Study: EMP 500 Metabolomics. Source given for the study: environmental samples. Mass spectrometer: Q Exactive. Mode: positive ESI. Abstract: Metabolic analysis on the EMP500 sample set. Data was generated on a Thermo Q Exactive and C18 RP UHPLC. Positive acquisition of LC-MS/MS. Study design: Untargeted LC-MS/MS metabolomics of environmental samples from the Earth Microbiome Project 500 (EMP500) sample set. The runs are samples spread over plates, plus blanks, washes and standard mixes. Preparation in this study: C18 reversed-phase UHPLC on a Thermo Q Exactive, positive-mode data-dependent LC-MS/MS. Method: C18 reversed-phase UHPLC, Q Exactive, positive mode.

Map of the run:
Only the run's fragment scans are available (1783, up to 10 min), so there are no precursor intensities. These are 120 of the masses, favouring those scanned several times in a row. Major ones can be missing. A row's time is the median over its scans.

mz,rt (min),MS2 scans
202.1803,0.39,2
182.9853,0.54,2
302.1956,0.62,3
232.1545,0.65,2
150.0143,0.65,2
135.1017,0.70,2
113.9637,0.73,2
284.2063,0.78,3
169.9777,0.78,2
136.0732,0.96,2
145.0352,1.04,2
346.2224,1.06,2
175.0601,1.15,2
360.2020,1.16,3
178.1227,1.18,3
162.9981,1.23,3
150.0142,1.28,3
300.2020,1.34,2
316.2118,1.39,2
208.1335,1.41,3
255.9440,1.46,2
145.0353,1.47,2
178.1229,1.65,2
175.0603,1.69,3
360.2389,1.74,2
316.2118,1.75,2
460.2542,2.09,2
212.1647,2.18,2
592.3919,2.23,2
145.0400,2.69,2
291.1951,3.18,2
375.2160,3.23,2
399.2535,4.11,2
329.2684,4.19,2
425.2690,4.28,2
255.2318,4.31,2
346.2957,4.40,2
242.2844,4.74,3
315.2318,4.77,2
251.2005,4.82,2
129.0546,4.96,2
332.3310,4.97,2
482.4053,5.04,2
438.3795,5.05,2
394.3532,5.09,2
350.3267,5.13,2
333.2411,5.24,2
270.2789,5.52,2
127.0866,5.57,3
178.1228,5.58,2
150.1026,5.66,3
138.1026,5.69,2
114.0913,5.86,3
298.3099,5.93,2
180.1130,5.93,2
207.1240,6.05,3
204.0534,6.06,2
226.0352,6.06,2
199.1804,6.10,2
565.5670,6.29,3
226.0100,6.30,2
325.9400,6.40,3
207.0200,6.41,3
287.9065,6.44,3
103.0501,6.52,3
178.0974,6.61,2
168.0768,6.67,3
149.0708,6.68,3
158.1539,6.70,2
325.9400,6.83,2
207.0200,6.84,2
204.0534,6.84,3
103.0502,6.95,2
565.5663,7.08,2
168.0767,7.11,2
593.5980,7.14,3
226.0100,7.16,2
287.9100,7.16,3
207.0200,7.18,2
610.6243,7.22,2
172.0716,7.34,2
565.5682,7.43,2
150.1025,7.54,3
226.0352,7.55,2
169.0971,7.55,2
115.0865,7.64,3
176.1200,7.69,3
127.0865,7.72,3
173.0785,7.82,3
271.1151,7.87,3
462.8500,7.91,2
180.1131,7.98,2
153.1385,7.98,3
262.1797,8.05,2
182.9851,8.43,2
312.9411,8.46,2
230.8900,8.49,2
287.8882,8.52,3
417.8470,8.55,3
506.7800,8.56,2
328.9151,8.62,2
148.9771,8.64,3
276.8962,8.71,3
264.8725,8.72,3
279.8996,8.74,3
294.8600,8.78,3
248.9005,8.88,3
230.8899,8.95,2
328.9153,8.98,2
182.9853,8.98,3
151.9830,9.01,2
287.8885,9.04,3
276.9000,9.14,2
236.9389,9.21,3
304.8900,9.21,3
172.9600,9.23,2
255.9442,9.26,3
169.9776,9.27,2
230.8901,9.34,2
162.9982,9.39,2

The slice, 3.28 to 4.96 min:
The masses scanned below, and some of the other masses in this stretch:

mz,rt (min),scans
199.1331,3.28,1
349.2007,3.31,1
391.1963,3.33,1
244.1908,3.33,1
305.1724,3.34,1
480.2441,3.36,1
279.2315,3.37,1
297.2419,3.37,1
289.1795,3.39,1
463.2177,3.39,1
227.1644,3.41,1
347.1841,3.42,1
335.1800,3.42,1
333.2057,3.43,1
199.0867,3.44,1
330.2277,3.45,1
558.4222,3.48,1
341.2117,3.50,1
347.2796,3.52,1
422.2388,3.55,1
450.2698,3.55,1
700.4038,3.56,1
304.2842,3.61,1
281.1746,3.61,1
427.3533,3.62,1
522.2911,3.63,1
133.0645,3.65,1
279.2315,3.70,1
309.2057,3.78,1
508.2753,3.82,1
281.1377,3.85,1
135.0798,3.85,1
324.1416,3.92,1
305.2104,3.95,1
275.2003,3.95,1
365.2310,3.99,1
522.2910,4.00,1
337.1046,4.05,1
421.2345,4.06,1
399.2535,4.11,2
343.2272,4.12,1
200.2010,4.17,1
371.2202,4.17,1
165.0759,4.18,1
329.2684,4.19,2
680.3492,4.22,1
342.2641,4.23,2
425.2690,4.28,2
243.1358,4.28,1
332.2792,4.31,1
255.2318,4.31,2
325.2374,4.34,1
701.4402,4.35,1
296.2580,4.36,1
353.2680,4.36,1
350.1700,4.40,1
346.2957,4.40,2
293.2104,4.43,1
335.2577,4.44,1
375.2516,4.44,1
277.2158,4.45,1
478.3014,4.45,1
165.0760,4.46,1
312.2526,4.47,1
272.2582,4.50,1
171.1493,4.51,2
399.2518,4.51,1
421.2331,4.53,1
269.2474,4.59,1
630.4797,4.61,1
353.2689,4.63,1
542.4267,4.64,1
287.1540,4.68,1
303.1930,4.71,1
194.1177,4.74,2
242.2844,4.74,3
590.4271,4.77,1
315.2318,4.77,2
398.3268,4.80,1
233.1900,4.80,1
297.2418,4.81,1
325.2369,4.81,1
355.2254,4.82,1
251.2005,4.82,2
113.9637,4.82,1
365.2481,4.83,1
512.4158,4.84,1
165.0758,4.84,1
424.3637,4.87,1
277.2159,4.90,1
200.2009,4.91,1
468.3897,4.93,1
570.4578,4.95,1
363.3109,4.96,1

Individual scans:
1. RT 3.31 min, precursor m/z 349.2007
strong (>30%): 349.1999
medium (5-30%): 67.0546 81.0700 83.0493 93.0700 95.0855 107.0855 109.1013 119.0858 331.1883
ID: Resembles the [M+H]+ spectrum of 3-HYDROXY-4-(SUCCIN-2-YL)-CARYOLANE delta-LACTONE (CC12CCC3C(CC3(C)C)C3(C1)OC(=O)CC(C(=O)O)C3CC2, m/z 321.2060); the precursor differs by +CO. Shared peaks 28, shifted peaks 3. Ion C20H29O5+, neutral C20H28O5. The link is tentative.
Fragment ions:
349.1999 = C20H29O5+ (precursor)
119.0858 = C9H11+
109.1013 = C8H13+
107.0855 = C8H11+
95.0855 = C7H11+
93.0700 = C7H9+
83.0493 = C5H7O+
81.0700 = C6H9+
67.0546 = C5H7+

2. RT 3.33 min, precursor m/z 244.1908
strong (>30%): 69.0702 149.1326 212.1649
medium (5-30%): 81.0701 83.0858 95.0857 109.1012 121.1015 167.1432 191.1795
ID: Ion C13H26NO3+, likely [M+H]+ of C13H25NO3; structure open.
Fragment ions:
212.1649 = C12H22NO2+
167.1432 = C11H19O+
149.1326 = C11H17+
121.1015 = C9H13+
109.1012 = C8H13+
95.0857 = C7H11+
83.0858 = C6H11+
81.0701 = C6H9+
69.0702 = C5H9+

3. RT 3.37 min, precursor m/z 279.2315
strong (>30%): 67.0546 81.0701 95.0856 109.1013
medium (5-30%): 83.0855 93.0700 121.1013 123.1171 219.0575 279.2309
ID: Composition C18H31O2+; not identified further. Likely class: Fatty Acyls. Possibly formed in the source.
Fragment ions:
279.2309 = C18H31O2+ (precursor)
123.1171 = C9H15+
121.1013 = C9H13+
109.1013 = C8H13+
95.0856 = C7H11+
93.0700 = C7H9+
83.0855 = C6H11+
81.0701 = C6H9+
67.0546 = C5H7+

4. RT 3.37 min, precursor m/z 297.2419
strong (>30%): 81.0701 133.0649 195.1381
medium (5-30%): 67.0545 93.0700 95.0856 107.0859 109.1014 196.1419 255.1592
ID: Ion C18H33O3+, likely [M+H]+ of C18H32O3; structure open.
Fragment ions:
195.1381 = C12H19O2+
133.0649 = C9H9O+
109.1014 = C8H13+
107.0859 = C8H11+
95.0856 = C7H11+
93.0700 = C7H9+
81.0701 = C6H9+
67.0545 = C5H7+

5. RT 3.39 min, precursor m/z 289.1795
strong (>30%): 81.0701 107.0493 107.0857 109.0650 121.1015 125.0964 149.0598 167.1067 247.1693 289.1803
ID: Composition C18H25O3+; not identified further.
Fragment ions:
289.1803 = C18H25O3+ (precursor)
247.1693 = C16H23O2+
167.1067 = C10H15O2+
149.0598 = C9H9O2+
125.0964 = C8H13O+
121.1015 = C9H13+
109.0650 = C7H9O+
107.0857 = C8H11+
107.0493 = C7H7O+
81.0701 = C6H9+

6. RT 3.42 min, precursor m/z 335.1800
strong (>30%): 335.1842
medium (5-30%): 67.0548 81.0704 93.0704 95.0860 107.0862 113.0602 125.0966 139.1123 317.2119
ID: Ranked ion formulas (unconfirmed): C14H27N2O7+, score 0.09. Low-mass fragments fit 139.1123 C9H15O+, 125.0966 C8H13O+, 113.0602 C6H9O2+, 107.0862 C8H11+, 95.0860 C7H11+, 93.0704 C7H9+, 81.0704 C6H9+, 67.0548 C5H7+.

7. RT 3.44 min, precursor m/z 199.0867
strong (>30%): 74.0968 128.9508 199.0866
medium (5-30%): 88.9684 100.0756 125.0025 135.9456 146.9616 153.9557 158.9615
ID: Ion C12H11N2O+, likely [M+H]+ of C12H10N2O; structure open.

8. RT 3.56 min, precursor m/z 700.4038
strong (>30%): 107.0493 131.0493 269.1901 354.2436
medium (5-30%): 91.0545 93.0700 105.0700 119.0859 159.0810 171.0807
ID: Ranked ion formulas (unconfirmed): C39H58NO10+, score 0.33. Low-mass fragments fit 119.0859 C9H11+, 105.0700 C8H9+, 93.0700 C7H9+, 91.0545 C7H7+. Often a marker: 91.0545 (benzyl or tropylium); isomers are possible.

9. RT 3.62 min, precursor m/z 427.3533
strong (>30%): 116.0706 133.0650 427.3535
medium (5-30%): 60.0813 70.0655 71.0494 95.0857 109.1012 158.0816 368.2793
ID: Ranked ion formulas (unconfirmed): C24H47N2O4+, score 0.78. The first would be C24H46N2O4 as [M+H]+. If C24H47N2O4+: fragment formulas: 368.2793 C21H38NO4+, 158.0816 C7H12NO3+, 133.0650 C9H9O+, 116.0706 C5H10NO2+, 109.1012 C8H13+, 95.0857 C7H11+, 71.0494 C4H7O+, 70.0655 C4H8N+, 60.0813 C3H10N+. Mass differences fit C3H9N to 368.2793.

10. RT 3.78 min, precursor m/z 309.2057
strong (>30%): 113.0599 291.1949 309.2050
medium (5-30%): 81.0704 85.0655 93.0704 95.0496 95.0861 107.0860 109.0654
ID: Composition C18H29O4+; not identified further.
Fragment ions:
309.2050 = C18H29O4+ (precursor)
291.1949 = C18H27O3+
113.0599 = C6H9O2+
109.0654 = C7H9O+
107.0860 = C8H11+
95.0861 = C7H11+
95.0496 = C6H7O+
93.0704 = C7H9+
85.0655 = C5H9O+
81.0704 = C6H9+

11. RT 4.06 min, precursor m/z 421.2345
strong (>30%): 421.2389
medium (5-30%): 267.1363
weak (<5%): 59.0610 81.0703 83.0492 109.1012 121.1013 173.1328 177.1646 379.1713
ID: Ranked ion formulas (unconfirmed): C23H29N6O2+, score 0.10. Low-mass fragments fit 173.1328 C13H17+, 121.1013 C9H13+, 109.1012 C8H13+, 81.0703 C6H9+, 59.0610 C2H7N2+.

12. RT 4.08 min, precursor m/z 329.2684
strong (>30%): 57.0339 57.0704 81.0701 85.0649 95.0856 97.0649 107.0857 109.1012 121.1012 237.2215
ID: Ion C19H37O4+, likely [M+H]+ of C19H36O4; structure open. Likely class: Glycerolipids.
Fragment ions:
237.2215 = C16H29O+
121.1012 = C9H13+
109.1012 = C8H13+
107.0857 = C8H11+
97.0649 = C6H9O+
95.0856 = C7H11+
85.0649 = C5H9O+
81.0701 = C6H9+
57.0704 = C4H9+
57.0339 = C3H5O+

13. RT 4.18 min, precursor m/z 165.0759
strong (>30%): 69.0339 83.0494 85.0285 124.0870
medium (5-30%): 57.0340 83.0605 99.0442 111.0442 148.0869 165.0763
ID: Ion C6H13O5+, likely [M+H]+ of C6H12O5; structure open. Likely class: Organooxygen compounds.
Ranked candidates:
1,5-anhydro-glucitol, OCC1OCC(O)C(O)C1O as [M+H]+: 0.06
2-[(1R)-1,2-dihydroxyethyl]oxolane-3,4-diol, OCC(O)C1OCC(O)C1O as [M+H]+: 0.05
Mannitol, OCC(O)C(O)C(O)C(O)CO as [M+H-H2O]+: 0.04
Arabino-2-deoxyhexose, OCC1OC(O)CC(O)C1O as [M+H]+: 0.04
something else: 0.81
Fragment ions:
165.0763 = C6H13O5+ (precursor)
111.0442 = C6H7O2+
99.0442 = C5H7O2+
85.0285 = C4H5O2+
83.0494 = C5H7O+
69.0339 = C4H5O+
57.0340 = C3H5O+

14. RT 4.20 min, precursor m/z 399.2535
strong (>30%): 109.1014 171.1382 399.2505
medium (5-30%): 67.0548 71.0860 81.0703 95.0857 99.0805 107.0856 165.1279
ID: Composition C25H35O4+; not identified further. Likely class: Prenol lipids.
Fragment ions:
399.2505 = C25H35O4+ (precursor)
171.1382 = C10H19O2+
165.1279 = C11H17O+
109.1014 = C8H13+
107.0856 = C8H11+
99.0805 = C6H11O+
95.0857 = C7H11+
81.0703 = C6H9+
71.0860 = C5H11+
67.0548 = C5H7+

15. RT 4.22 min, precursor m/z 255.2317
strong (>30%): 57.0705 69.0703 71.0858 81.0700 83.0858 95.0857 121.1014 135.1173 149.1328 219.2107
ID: Composition C16H31O2+; not identified further. Likely class: Fatty Acyls.
Fragment ions:
219.2107 = C16H27+
135.1173 = C10H15+
121.1014 = C9H13+
95.0857 = C7H11+
83.0858 = C6H11+
81.0700 = C6H9+
71.0858 = C5H11+
69.0703 = C5H9+
57.0705 = C4H9+

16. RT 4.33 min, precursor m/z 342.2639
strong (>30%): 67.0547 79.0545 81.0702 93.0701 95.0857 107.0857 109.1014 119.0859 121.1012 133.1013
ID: Composition C19H36NO4+; not identified further.
Fragment ions:
133.1013 = C10H13+
121.1012 = C9H13+
119.0859 = C9H11+
109.1014 = C8H13+
107.0857 = C8H11+
95.0857 = C7H11+
93.0701 = C7H9+
81.0702 = C6H9+
79.0545 = C6H7+
67.0547 = C5H7+

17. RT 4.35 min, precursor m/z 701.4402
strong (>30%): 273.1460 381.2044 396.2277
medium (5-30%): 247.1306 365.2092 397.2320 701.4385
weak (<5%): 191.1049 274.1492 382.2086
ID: Ranked ion formulas (unconfirmed): C43H56F3N4O+, score 0.35.

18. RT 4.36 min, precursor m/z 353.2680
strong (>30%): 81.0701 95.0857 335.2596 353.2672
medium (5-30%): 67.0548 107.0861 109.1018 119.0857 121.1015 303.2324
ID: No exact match. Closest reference: Isomuronic acid, CC(=O)CCCCCCCCCCCCCC1OC(=O)C(C)=C1C(=O)O ([M+H]+ 367.2479), shifted by -13.9793 (+H2 -O). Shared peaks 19, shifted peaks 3. So [M+H]+ of C21H36O4. The formula is firmer than the structure.
Fragment ions:
353.2672 = C21H37O4+ (precursor)
335.2596 = C21H35O3+
303.2324 = C20H31O2+
121.1015 = C9H13+
119.0857 = C9H11+
109.1018 = C8H13+
107.0861 = C8H11+
95.0857 = C7H11+
81.0701 = C6H9+
67.0548 = C5H7+

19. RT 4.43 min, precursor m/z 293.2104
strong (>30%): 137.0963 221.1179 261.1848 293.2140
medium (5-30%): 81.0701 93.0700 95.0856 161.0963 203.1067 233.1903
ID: Composition C18H29O3+; not identified further.
Fragment ions:
293.2140 = C18H29O3+ (precursor)
261.1848 = C17H25O2+
233.1903 = C16H25O+
221.1179 = C13H17O3+
161.0963 = C11H13O+
137.0963 = C9H13O+
95.0856 = C7H11+
93.0700 = C7H9+
81.0701 = C6H9+

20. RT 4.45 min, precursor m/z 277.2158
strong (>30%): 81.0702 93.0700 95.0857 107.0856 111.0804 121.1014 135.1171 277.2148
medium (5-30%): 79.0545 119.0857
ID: Composition C18H29O2+; not identified further.
Fragment ions:
277.2148 = C18H29O2+ (precursor)
135.1171 = C10H15+
121.1014 = C9H13+
119.0857 = C9H11+
111.0804 = C7H11O+
107.0856 = C8H11+
95.0857 = C7H11+
93.0700 = C7H9+
81.0702 = C6H9+
79.0545 = C6H7+

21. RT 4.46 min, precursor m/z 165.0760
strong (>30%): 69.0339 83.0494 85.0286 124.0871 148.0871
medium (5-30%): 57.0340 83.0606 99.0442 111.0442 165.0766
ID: Ion C6H13O5+, likely [M+H]+ of C6H12O5; structure open. Likely class: Organooxygen compounds.
Ranked candidates:
1,5-anhydro-glucitol, OCC1OCC(O)C(O)C1O as [M+H]+: 0.06
2-[(1R)-1,2-dihydroxyethyl]oxolane-3,4-diol, OCC(O)C1OCC(O)C1O as [M+H]+: 0.05
Mannitol, OCC(O)C(O)C(O)C(O)CO as [M+H-H2O]+: 0.04
Arabino-2-deoxyhexose, OCC1OC(O)CC(O)C1O as [M+H]+: 0.04
something else: 0.81
Fragment ions:
165.0766 = C6H13O5+ (precursor)
111.0442 = C6H7O2+
99.0442 = C5H7O2+
85.0286 = C4H5O2+
83.0494 = C5H7O+
69.0339 = C4H5O+
57.0340 = C3H5O+

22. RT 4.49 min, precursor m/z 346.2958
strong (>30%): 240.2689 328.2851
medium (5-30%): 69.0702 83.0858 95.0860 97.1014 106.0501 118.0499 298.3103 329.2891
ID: Ion C19H40NO4+, likely [M+H]+ of C19H39NO4; structure open.
Fragment ions:
328.2851 = C19H38NO3+
240.2689 = C16H34N+
118.0499 = C4H8NO3+
106.0501 = C3H8NO3+
97.1014 = C7H13+
95.0860 = C7H11+
83.0858 = C6H11+
69.0702 = C5H9+

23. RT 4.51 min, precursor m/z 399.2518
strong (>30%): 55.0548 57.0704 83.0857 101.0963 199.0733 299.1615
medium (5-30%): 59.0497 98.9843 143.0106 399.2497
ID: C18H39O7P, seen as [M+H]+; assigned to Tri(butoxyethyl)phosphate, CCCCOCCOP(=O)(OCCOCCCC)OCCOCCCC. Likely class: Organic phosphoric acids and derivatives.
Ranked candidates for C18H39O7P [M+H]+:
Tri(butoxyethyl)phosphate, CCCCOCCOP(=O)(OCCOCCCC)OCCOCCCC: 0.97
something else: 0.03
Fragment ions:
399.2497 = C18H40O7P+ (precursor)
299.1615 = C12H28O6P+ (*OP(=O)(OCCOCCCC)OCCOCCCC)
199.0733 = C6H16O5P+
143.0106 = C2H8O5P+
101.0963 = C6H13O+ (*CCOCCCC)
98.9843 = H4O4P+
83.0857 = C6H11+
59.0497 = C3H7O+
57.0704 = C4H9+ (*CCCC)
55.0548 = C4H7+

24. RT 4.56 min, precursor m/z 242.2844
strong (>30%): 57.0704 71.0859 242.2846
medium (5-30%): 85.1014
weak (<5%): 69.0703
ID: Composition C16H36N+; not identified further. Likely class: Organonitrogen compounds.
Fragment ions:
242.2846 = C16H36N+ (precursor)
85.1014 = C6H13+
71.0859 = C5H11+
69.0703 = C5H9+
57.0704 = C4H9+

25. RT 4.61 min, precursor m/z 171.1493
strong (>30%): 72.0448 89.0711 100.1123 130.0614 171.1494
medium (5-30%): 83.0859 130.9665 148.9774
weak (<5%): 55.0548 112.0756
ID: Ion C9H19N2O+, likely [M+H]+ of C9H18N2O; structure open.
Fragment ions:
171.1494 = C9H19N2O+ (precursor)
112.0756 = C6H10NO+
100.1123 = C6H14N+
89.0711 = C3H9N2O+
83.0859 = C6H11+
72.0448 = C3H6NO+
55.0548 = C4H7+

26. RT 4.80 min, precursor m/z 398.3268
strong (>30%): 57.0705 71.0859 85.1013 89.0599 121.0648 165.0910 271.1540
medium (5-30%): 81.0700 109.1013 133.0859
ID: Ion formula probably C23H44NO4+. A better scan would help confirm this.
Fragment ions:
165.0910 = C10H13O2+
121.0648 = C8H9O+
109.1013 = C8H13+
85.1013 = C6H13+
81.0700 = C6H9+
71.0859 = C5H11+
57.0705 = C4H9+

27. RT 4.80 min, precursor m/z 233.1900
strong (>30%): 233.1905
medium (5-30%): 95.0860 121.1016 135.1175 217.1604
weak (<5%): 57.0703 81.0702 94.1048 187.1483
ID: Composition C16H25O+; not identified further.
Ranked candidates for C16H24O [M+H]+:
1-(2,6,6-Trimethyl-2-cyclohexen-1-yl)-1,6-heptadien-3-one, C=CCCC(=O)C=CC1C(C)=CCCC1(C)C: 0.07
2,6-ditert-butyl-4-ethenylphenol, C=Cc1cc(C(C)(C)C)c(O)c(C(C)(C)C)c1: 0.05
something else: 0.88
Fragment ions:
233.1905 = C16H25O+ (precursor)
187.1483 = C14H19+
135.1175 = C10H15+
121.1016 = C9H13+
95.0860 = C7H11+
81.0702 = C6H9+
57.0703 = C4H9+

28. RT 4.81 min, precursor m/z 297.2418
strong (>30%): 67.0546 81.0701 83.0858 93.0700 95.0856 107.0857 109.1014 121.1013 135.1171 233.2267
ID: Composition C18H33O3+; not identified further.
Fragment ions:
233.2267 = C17H29+
135.1171 = C10H15+
121.1013 = C9H13+
109.1014 = C8H13+
107.0857 = C8H11+
95.0856 = C7H11+
93.0700 = C7H9+
83.0858 = C6H11+
81.0701 = C6H9+
67.0546 = C5H7+

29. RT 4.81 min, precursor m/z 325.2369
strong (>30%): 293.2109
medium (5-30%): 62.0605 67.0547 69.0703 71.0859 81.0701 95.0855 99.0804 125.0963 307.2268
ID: Tentatively the lipid FA 18:3;O2 methyl ester (C19H32O4, [M+H]+).
Fragment ions:
307.2268 = C19H31O3+
293.2109 = C18H29O3+
125.0963 = C8H13O+
99.0804 = C6H11O+
95.0855 = C7H11+
81.0701 = C6H9+
71.0859 = C5H11+
69.0703 = C5H9+
67.0547 = C5H7+

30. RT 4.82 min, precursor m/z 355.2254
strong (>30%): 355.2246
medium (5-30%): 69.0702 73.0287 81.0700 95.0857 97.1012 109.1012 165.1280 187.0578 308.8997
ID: Ion formula probably C21H32NaO3+. A better scan would help confirm this.
Ranked candidates for C21H32O3 [M+Na]+:
17alpha-hydroxypregnenolone, CC(=O)C1(O)CCC2C3CC=C4CC(O)CCC4(C)C3CCC21C: 0.18
Alfaxalone, CC(=O)C1CCC2C3CCC4CC(O)CCC4(C)C3C(=O)CC12C: 0.05
21-Hydroxypregnenolone, CC12CCC(O)CC1=CCC1C2CCC2(C)C(C(=O)CO)CCC12: 0.03
something else: 0.74
Fragment ions:
355.2246 = C21H32NaO3+ (precursor)
165.1280 = C11H17O+
109.1012 = C8H13+
97.1012 = C7H13+
95.0857 = C7H11+
81.0700 = C6H9+
73.0287 = C3H5O2+
69.0702 = C5H9+

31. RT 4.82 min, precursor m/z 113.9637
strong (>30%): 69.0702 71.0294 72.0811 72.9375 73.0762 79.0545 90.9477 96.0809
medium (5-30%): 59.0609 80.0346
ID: Unassigned.

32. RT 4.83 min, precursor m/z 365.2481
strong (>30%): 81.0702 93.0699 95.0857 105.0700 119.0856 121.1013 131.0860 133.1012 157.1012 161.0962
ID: Ranked ion formulas (unconfirmed): C25H33O2+, score 0.84. If C25H33O2+: fragments: 161.0962 C11H13O+, 157.1012 C12H13+, 133.1012 C10H13+, 131.0860 C10H11+, 121.1013 C9H13+, 119.0856 C9H11+, 105.0700 C8H9+, 95.0857 C7H11+, 93.0699 C7H9+, 81.0702 C6H9+.

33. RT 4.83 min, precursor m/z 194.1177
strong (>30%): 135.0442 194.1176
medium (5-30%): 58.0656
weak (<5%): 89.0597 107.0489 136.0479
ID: Ion C11H16NO2+, likely [M]+ of C11H16NO2; structure open.
Ranked candidates for C11H16NO2 [M]+:
(4-carboxyphenyl)methyl-trimethylazanium, C[N+](C)(C)Cc1ccc(C(=O)O)cc1: 0.57
(3-carboxyphenyl)methyl-trimethylazanium, C[N+](C)(C)Cc1cccc(C(=O)O)c1: 0.06
something else: 0.37
Fragment ions:
194.1176 = C11H16NO2+ (precursor)
135.0442 = C8H7O2+
107.0489 = C7H7O+
58.0656 = C3H8N+

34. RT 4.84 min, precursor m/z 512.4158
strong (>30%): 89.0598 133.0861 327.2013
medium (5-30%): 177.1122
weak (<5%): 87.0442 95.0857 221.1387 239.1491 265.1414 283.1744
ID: Ion C26H58NO8+, likely [M+NH4]+ of C26H54O8; structure open. Likely class: Organooxygen compounds.
Fragment ions:
327.2013 = C14H31O8+
177.1122 = C8H17O4+
133.0861 = C6H13O3+
89.0598 = C4H9O2+

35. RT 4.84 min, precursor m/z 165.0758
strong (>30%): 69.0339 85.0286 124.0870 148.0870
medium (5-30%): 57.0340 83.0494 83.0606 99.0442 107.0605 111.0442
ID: Ion C6H13O5+, likely [M+H]+ of C6H12O5; structure open. Likely class: Organooxygen compounds.
Ranked candidates:
1,5-anhydro-glucitol, OCC1OCC(O)C(O)C1O as [M+H]+: 0.06
2-[(1R)-1,2-dihydroxyethyl]oxolane-3,4-diol, OCC(O)C1OCC(O)C1O as [M+H]+: 0.05
Mannitol, OCC(O)C(O)C(O)C(O)CO as [M+H-H2O]+: 0.04
Arabino-2-deoxyhexose, OCC1OC(O)CC(O)C1O as [M+H]+: 0.04
something else: 0.81
Fragment ions:
111.0442 = C6H7O2+
99.0442 = C5H7O2+
85.0286 = C4H5O2+
83.0494 = C5H7O+
69.0339 = C4H5O+
57.0340 = C3H5O+

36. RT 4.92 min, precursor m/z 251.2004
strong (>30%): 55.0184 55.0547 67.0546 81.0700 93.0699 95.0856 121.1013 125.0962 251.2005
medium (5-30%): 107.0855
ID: Composition C16H27O2+; not identified further.
Fragment ions:
251.2005 = C16H27O2+ (precursor)
125.0962 = C8H13O+
121.1013 = C9H13+
107.0855 = C8H11+
95.0856 = C7H11+
93.0699 = C7H9+
81.0700 = C6H9+
67.0546 = C5H7+
55.0547 = C4H7+
55.0184 = C3H3O+

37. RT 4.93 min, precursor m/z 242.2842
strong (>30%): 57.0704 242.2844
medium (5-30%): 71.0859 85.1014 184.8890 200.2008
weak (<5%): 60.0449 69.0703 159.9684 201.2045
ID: Composition C16H36N+; not identified further. Likely class: Organonitrogen compounds.
Fragment ions:
242.2844 = C16H36N+ (precursor)
85.1014 = C6H13+
71.0859 = C5H11+
69.0703 = C5H9+
57.0704 = C4H9+

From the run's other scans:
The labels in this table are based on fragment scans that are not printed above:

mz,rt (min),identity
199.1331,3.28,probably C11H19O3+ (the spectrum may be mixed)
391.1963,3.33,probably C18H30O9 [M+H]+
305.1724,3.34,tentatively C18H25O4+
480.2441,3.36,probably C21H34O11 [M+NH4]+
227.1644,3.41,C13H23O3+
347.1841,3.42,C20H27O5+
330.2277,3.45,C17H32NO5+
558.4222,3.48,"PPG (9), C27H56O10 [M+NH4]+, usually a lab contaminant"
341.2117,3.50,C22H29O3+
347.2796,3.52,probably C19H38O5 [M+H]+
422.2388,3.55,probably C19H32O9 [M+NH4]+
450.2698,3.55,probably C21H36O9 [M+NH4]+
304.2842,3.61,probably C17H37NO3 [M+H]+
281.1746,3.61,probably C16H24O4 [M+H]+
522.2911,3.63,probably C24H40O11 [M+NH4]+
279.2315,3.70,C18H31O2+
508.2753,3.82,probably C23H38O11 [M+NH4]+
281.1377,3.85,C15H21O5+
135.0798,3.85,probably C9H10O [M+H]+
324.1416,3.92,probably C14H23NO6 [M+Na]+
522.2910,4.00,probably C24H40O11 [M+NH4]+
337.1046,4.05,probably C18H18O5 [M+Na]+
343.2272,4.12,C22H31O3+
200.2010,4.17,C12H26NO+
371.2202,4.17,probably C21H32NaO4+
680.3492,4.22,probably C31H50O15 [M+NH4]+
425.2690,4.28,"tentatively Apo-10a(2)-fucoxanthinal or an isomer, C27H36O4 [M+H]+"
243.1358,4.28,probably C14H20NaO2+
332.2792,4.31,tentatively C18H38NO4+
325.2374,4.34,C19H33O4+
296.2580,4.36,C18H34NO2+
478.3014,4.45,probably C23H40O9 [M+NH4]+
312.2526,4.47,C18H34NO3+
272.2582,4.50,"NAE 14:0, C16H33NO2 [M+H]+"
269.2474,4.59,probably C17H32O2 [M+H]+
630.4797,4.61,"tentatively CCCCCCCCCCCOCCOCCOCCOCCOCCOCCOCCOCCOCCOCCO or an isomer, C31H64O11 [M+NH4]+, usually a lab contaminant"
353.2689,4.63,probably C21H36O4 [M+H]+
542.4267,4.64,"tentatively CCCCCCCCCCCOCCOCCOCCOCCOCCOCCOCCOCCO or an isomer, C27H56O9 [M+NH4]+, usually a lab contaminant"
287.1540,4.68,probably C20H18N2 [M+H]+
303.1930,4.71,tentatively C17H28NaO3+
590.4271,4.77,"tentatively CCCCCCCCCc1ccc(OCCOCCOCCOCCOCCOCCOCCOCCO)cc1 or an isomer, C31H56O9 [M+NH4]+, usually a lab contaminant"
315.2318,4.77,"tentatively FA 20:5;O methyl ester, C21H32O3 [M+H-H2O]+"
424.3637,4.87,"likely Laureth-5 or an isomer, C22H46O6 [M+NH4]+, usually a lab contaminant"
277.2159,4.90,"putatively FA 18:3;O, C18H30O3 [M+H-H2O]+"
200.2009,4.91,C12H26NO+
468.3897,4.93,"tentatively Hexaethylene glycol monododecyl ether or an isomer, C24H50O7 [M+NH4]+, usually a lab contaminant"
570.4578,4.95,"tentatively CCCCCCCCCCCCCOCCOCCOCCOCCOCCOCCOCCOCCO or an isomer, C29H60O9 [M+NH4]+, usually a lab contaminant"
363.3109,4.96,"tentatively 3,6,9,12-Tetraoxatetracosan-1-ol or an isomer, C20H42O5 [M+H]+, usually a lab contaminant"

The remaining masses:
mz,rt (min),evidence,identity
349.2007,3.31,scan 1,probably C20H28O5 [M+H]+
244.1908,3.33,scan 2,probably C13H25NO3 [M+H]+
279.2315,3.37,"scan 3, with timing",probably [M+H-H2O]+ of the molecule that gives 297.2419 (C18H32O3)
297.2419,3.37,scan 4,probably C18H32O3 [M+H]+
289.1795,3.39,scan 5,C18H25O3+
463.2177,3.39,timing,probably [M+H]+ of the molecule that gives 480.2441 (C21H34O11)
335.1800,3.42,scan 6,unknown
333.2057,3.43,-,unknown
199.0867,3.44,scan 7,probably C12H10N2O [M+H]+
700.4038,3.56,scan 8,unknown
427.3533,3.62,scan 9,unknown
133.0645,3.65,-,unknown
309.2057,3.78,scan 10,C18H29O4+
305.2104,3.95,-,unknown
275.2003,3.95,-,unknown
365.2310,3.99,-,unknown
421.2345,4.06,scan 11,unknown
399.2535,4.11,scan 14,C25H35O4+
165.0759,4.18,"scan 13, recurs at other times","probably C6H12O5 [M+H]+ (perhaps background, or a peak's tail)"
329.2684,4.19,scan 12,probably C19H36O4 [M+H]+
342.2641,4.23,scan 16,C19H36NO4+
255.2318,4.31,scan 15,C16H31O2+
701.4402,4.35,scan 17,unknown
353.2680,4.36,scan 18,probably C21H36O4 [M+H]+
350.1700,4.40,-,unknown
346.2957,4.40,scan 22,probably C19H39NO4 [M+H]+
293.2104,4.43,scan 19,C18H29O3+
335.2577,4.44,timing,probably [M+H-H2O]+ of the molecule that gives 353.2680 (C21H36O4)
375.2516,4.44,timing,probably [M+Na]+ of the molecule that gives 353.2680 (C21H36O4)
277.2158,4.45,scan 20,C18H29O2+
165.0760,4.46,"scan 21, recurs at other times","probably C6H12O5 [M+H]+ (perhaps background, or a peak's tail)"
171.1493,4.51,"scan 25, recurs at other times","probably C9H18N2O [M+H]+ (perhaps background, or a peak's tail)"
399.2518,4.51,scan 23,"Tri(butoxyethyl)phosphate, C18H39O7P [M+H]+, usually a lab contaminant"
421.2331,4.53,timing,"probably [M+Na]+ of the molecule that gives 399.2518 (Tri(butoxyethyl)phosphate), usually a lab contaminant"
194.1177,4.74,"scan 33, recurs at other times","probably C11H16NO2 [M]+ (perhaps background, or a peak's tail)"
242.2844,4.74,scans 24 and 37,C16H36N+
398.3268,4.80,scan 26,tentatively C23H44NO4+
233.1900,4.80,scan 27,C16H25O+
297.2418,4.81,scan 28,C18H33O3+
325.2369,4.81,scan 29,"tentatively FA 18:3;O2 methyl ester, C19H32O4 [M+H]+"
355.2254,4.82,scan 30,tentatively C21H32NaO3+
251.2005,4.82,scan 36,C16H27O2+
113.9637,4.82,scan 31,unknown
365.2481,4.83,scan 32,unknown
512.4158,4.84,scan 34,"probably C26H54O8 [M+NH4]+, in a PEG-type series, so probably a contaminant"
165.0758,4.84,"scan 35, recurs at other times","probably C6H12O5 [M+H]+ (perhaps background, or a peak's tail)"

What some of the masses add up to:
- At 3.36 min, 2 masses probably come from one molecule, C21H34O11: 480.2441 [M+NH4]+ and 463.2177 [M+H]+.
- At 3.37 min, 2 masses probably come from one molecule, C18H32O3: 297.2419 [M+H]+ and 279.2315 [M+H-H2O]+.
- At 4.36 min, 3 masses probably come from one molecule, C21H36O4: 353.2680 [M+H]+, 375.2516 [M+Na]+ and 335.2577 [M+H-H2O]+.
- At 4.51 min, 2 masses probably come from one molecule, Tri(butoxyethyl)phosphate (C18H39O7P), usually a lab contaminant: 399.2518 [M+H]+ and 421.2331 [M+Na]+.